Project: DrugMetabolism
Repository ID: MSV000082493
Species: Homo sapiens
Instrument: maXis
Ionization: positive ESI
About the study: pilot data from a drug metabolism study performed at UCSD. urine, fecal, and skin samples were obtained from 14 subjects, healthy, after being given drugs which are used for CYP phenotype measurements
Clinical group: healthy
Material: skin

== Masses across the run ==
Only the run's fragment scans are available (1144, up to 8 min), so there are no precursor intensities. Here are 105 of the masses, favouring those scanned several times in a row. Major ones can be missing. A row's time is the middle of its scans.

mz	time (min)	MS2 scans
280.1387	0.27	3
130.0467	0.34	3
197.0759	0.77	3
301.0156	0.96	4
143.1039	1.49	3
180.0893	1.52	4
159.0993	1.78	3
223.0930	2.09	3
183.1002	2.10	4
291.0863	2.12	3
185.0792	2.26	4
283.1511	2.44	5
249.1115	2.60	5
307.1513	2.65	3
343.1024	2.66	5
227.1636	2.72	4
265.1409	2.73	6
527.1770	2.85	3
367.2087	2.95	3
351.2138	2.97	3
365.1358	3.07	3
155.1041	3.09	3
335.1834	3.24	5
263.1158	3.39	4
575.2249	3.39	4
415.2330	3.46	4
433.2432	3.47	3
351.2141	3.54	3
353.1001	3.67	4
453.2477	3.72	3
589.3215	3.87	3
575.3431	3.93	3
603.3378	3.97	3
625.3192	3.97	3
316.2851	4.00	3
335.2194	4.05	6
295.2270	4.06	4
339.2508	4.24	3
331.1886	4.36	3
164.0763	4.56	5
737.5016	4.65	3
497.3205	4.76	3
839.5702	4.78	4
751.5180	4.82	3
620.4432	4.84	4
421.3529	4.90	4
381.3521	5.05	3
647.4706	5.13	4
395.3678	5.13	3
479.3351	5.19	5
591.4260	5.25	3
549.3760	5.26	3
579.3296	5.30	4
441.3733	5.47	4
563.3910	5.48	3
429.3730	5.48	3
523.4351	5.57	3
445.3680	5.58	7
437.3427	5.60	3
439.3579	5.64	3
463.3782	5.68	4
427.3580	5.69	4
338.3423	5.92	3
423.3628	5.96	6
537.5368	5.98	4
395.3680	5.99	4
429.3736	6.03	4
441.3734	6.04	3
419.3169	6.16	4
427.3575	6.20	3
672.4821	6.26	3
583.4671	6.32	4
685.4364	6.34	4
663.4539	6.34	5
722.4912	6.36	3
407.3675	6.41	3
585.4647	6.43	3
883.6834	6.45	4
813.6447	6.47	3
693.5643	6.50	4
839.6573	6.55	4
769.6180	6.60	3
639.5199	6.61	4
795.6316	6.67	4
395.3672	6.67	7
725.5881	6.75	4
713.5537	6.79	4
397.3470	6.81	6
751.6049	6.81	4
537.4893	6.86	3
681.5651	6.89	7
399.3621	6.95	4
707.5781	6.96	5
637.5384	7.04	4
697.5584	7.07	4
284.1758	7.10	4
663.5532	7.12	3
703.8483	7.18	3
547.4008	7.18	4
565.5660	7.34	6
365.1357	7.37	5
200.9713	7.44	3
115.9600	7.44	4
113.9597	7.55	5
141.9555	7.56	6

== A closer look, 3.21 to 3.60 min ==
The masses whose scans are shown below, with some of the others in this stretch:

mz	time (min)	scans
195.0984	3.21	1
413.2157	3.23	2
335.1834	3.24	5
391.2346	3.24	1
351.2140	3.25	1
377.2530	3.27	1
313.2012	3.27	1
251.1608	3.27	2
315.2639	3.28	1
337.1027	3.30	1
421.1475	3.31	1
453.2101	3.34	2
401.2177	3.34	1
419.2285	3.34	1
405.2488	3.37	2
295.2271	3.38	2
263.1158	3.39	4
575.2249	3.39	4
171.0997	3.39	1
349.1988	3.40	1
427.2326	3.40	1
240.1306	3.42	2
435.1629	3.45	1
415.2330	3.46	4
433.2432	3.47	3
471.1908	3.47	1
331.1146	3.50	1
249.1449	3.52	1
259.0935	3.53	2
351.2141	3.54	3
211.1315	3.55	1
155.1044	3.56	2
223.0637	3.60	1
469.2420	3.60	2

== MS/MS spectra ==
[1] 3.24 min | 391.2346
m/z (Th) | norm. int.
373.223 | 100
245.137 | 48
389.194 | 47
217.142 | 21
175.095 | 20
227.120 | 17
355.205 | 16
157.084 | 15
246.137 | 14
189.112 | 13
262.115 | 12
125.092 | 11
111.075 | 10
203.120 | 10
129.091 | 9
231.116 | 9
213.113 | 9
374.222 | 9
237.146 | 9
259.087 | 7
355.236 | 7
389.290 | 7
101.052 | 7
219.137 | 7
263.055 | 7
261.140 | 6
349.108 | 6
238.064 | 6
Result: Neutral losses: H2O to 373.223. No formula scored well. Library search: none.

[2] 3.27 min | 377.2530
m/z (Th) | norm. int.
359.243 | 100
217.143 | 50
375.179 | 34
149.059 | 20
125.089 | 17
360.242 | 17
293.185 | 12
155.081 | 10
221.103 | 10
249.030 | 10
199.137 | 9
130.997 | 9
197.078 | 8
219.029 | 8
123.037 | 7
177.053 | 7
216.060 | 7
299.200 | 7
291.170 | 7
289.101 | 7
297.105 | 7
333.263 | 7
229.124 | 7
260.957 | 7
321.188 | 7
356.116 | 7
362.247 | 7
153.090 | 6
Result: Best ion formula, uncertain: C19H37O7+.
Peak formulas, by exact mass: m/z 130.997 C4H3O5+; m/z 149.059 C9H9O2+; m/z 153.090 C9H13O2+; m/z 177.053 C10H9O3+; m/z 217.143 C11H21O4+; m/z 321.188 C15H29O7+ (loss of C4H8); m/z 333.263 C18H37O5+ (loss of CO2); m/z 359.243 C19H35O6+ (loss of H2O)

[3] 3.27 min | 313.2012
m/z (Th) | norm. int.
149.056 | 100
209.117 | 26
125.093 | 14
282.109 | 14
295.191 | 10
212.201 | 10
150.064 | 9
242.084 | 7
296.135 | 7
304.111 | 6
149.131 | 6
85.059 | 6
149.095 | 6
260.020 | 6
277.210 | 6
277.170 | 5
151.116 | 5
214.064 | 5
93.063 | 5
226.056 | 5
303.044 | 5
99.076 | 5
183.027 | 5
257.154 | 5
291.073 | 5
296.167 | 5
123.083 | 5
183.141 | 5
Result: Best ion formula, uncertain: C17H29O5+. A better scan would help confirm this. Much of the strong signal is not assigned to this ion.

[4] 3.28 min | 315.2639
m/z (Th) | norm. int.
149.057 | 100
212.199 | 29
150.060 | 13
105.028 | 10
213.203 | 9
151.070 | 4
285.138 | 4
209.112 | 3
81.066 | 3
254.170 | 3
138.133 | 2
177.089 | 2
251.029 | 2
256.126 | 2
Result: Ion formula C17H35N2O3+; adduct and structure open. A better scan would help confirm this. Much of the strong signal is not assigned to this ion.

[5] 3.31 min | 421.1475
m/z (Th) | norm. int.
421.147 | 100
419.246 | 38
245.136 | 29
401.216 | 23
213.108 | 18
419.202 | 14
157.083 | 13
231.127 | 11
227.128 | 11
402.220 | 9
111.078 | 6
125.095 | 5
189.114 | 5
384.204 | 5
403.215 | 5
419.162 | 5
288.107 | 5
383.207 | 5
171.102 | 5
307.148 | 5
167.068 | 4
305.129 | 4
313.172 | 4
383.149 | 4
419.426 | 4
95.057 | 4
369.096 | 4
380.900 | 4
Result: Ion formula C19H26NaO9+; adduct and structure open. Another ion of the same compound would help confirm this.

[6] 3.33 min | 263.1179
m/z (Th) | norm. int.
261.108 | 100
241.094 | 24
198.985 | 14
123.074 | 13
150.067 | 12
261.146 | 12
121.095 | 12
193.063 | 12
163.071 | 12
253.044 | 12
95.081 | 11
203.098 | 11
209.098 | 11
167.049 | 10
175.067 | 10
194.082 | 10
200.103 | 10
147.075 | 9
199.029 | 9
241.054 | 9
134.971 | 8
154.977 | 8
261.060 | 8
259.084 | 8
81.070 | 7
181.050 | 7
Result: Neutral losses: C2H4O2 to 203.098. By mass alone: 121.095 C4H13N2O2+, 81.070 C6H9+. No formula scored well. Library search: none.

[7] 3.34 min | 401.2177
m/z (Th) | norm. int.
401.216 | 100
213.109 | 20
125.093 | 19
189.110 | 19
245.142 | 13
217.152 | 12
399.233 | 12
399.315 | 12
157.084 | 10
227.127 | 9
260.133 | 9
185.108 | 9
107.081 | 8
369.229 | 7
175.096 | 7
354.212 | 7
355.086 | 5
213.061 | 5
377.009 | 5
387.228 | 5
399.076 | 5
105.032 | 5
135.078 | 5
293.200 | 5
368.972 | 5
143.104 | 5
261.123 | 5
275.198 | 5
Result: Best ion formula, uncertain: C20H33O8+. Another ion of the same compound would help confirm this.

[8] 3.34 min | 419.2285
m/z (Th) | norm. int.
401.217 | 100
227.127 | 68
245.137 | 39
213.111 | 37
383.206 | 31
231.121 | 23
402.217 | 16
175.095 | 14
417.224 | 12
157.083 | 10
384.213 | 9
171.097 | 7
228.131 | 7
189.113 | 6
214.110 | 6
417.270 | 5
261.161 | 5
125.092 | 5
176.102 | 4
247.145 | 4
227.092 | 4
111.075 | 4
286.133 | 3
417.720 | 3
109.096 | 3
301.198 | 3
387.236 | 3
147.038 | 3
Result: Best ion formula, uncertain: C20H35O9+.
Peak formulas, by exact mass: m/z 175.095 C8H15O4+; m/z 189.113 C9H17O4+; m/z 213.111 C11H17O4+; m/z 227.127 C12H19O4+; m/z 231.121 C11H19O5+; m/z 245.137 C12H21O5+; m/z 383.206 C20H31O7+ (loss of 2 H2O); m/z 401.217 C20H33O8+ (loss of H2O)

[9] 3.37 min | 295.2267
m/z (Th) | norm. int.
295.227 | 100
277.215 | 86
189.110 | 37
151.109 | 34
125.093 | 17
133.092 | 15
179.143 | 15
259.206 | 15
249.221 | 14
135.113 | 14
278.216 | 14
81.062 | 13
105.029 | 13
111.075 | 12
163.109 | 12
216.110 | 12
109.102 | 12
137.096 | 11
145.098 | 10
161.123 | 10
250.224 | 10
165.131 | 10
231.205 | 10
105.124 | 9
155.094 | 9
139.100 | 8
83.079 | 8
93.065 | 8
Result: Ion formula C18H31O3+; adduct and structure open.

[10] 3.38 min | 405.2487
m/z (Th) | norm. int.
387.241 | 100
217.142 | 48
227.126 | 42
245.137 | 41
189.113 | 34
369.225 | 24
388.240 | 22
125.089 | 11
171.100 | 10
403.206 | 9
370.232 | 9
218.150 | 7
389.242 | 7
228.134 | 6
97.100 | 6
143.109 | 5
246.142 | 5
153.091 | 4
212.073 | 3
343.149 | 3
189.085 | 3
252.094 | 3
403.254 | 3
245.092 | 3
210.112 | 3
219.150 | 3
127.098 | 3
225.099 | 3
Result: Ion formula C20H37O8+; adduct and structure open. Class: Fatty Acyls.
Peak formulas, by exact mass: m/z 97.100 C7H13+; m/z 171.100 C9H15O3+; m/z 217.142 C11H21O4+; m/z 227.126 C12H19O4+; m/z 245.137 C12H21O5+; m/z 369.225 C20H33O6+ (loss of 2 H2O)

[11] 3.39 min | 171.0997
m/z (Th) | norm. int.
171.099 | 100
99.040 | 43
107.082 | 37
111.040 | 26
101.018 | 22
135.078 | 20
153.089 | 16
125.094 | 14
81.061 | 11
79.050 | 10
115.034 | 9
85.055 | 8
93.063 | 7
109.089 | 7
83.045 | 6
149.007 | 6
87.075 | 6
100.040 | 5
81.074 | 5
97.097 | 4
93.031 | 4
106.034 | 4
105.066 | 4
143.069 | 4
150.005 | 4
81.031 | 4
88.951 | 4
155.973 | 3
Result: Ion formula C9H15O3+; adduct and structure open. A better scan would help confirm this.

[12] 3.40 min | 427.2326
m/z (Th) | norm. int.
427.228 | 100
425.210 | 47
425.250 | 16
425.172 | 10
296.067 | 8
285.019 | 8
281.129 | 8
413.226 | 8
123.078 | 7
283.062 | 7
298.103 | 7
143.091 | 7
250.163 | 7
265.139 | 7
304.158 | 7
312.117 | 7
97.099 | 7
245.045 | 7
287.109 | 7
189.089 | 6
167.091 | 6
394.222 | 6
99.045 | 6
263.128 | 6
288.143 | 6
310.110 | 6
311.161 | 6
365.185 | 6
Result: Ion formula C20H36NaO8+; adduct and structure open. Another ion of the same compound would help confirm this.

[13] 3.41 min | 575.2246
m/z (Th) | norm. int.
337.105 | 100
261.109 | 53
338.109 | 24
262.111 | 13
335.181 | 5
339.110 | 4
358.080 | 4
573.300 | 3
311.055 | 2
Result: Best ion formula, uncertain: C31H36NaO9+.

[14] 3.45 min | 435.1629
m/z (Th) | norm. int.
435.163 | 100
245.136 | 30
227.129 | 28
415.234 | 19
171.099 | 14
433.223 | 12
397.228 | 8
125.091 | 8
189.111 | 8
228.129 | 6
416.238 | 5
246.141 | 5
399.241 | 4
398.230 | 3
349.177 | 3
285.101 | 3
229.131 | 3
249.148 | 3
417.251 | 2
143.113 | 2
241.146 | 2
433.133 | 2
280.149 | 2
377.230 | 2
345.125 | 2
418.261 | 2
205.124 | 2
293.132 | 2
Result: Best ion formula, uncertain: C20H28NaO9+. A better scan would help confirm this.
Peak formulas, by exact mass: m/z 171.099 C7H16NaO3+; m/z 189.111 C9H17O4+; m/z 227.129 C12H19O4+; m/z 293.132 C14H22NaO5+; m/z 435.163 C20H28NaO9+ precursor

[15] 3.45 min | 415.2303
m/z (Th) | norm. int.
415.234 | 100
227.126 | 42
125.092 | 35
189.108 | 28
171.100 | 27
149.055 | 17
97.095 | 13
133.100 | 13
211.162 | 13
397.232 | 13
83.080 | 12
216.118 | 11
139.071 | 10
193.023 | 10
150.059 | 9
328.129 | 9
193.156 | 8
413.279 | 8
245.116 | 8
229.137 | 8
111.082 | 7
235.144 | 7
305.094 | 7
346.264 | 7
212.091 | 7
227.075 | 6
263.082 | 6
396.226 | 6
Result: Best ion formula, uncertain: C21H35O8+. Another ion of the same compound would help confirm this.

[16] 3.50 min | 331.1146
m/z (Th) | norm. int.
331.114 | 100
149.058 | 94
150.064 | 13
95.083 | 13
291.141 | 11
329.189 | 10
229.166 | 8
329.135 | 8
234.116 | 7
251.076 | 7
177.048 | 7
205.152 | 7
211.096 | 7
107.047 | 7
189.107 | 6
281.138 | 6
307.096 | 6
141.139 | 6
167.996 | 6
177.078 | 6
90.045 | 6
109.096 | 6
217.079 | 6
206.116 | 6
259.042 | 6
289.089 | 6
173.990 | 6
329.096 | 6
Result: Ion C18H19O6+, likely [M+H]+ of C18H18O6; structure open. Class: Benzene and substituted derivatives. A better scan would help confirm this.
Peak formulas, by exact mass: m/z 95.083 C7H11+; m/z 107.047 C7H7O+; m/z 149.058 C9H9O2+; m/z 211.096 C11H15O4+; m/z 331.114 C18H19O6+ precursor
Candidates for C18H18O6 [M+H]+, with the chance of each: O=C(OCCOCCOC(=O)c1ccc(O)cc1)c1ccccc1 (in silico) (0.14); O=C(OCCOCCOC(=O)c1ccccc1O)c1ccccc1 (in silico) (0.05); something else (0.81)

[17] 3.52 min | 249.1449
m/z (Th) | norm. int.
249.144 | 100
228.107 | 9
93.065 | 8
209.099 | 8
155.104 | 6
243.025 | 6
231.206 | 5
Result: Best ion formula, uncertain: C13H22NaO3+. Another ion of the same compound would help confirm this.

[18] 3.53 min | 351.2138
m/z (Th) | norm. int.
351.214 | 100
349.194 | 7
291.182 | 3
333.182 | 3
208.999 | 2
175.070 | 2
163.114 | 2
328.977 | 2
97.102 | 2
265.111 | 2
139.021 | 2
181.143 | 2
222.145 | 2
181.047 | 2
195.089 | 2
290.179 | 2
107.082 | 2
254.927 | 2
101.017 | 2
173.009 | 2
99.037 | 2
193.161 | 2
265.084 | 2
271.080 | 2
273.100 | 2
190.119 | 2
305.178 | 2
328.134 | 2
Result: Best ion formula, uncertain: C20H31O5+. A better scan would help confirm this.

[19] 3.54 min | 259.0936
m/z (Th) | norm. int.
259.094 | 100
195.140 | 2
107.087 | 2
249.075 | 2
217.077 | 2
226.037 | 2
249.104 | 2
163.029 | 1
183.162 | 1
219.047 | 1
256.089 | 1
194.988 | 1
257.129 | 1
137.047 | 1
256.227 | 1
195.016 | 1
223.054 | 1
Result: Best ion formula, uncertain: C13H16NaO4+. A better scan would help confirm this.

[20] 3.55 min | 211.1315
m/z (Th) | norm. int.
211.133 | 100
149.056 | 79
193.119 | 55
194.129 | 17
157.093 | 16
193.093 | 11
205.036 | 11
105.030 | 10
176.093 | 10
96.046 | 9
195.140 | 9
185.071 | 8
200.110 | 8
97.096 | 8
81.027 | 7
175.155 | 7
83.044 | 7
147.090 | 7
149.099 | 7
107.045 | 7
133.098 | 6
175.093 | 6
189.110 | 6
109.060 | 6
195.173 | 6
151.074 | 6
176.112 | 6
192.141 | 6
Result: Ion formula C12H19O3+; adduct and structure open. A better scan would help confirm this.

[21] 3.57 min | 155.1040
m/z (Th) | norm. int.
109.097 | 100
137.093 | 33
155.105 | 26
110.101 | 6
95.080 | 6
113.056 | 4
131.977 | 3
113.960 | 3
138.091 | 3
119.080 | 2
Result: Best ion formula, uncertain: C7H16NaO2+.
Peak formulas, by exact mass: m/z 137.093 C7H14NaO+ (loss of H2O); m/z 155.105 C7H16NaO2+ precursor

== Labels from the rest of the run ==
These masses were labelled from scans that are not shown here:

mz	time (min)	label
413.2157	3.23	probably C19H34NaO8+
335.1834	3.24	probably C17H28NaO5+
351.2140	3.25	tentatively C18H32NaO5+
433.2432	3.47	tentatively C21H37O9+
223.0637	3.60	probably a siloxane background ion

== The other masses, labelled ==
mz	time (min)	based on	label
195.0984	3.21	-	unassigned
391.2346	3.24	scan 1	unassigned
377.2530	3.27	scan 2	tentatively C19H37O7+
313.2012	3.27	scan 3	tentatively C17H29O5+ (the spectrum may be mixed)
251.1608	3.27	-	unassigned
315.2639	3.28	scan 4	probably C17H35N2O3+ (the spectrum may be mixed)
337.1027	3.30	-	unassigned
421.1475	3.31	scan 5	probably C19H26NaO9+
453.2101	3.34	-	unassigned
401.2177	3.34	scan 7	tentatively C20H33O8+
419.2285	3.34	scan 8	tentatively C20H35O9+
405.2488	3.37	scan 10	C20H37O8+
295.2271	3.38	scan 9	probably C18H31O3+
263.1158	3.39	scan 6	unassigned
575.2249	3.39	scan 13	tentatively C31H36NaO9+
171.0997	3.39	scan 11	probably C9H15O3+
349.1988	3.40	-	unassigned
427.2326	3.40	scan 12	probably C20H36NaO8+
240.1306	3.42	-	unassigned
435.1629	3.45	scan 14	tentatively C20H28NaO9+
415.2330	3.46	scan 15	tentatively C21H35O8+
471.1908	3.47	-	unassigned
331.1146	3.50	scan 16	probably C18H18O6 [M+H]+
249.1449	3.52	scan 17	tentatively C13H22NaO3+
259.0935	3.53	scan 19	tentatively C13H16NaO4+
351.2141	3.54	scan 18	tentatively C20H31O5+
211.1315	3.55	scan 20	probably C12H19O3+
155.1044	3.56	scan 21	tentatively C7H16NaO2+
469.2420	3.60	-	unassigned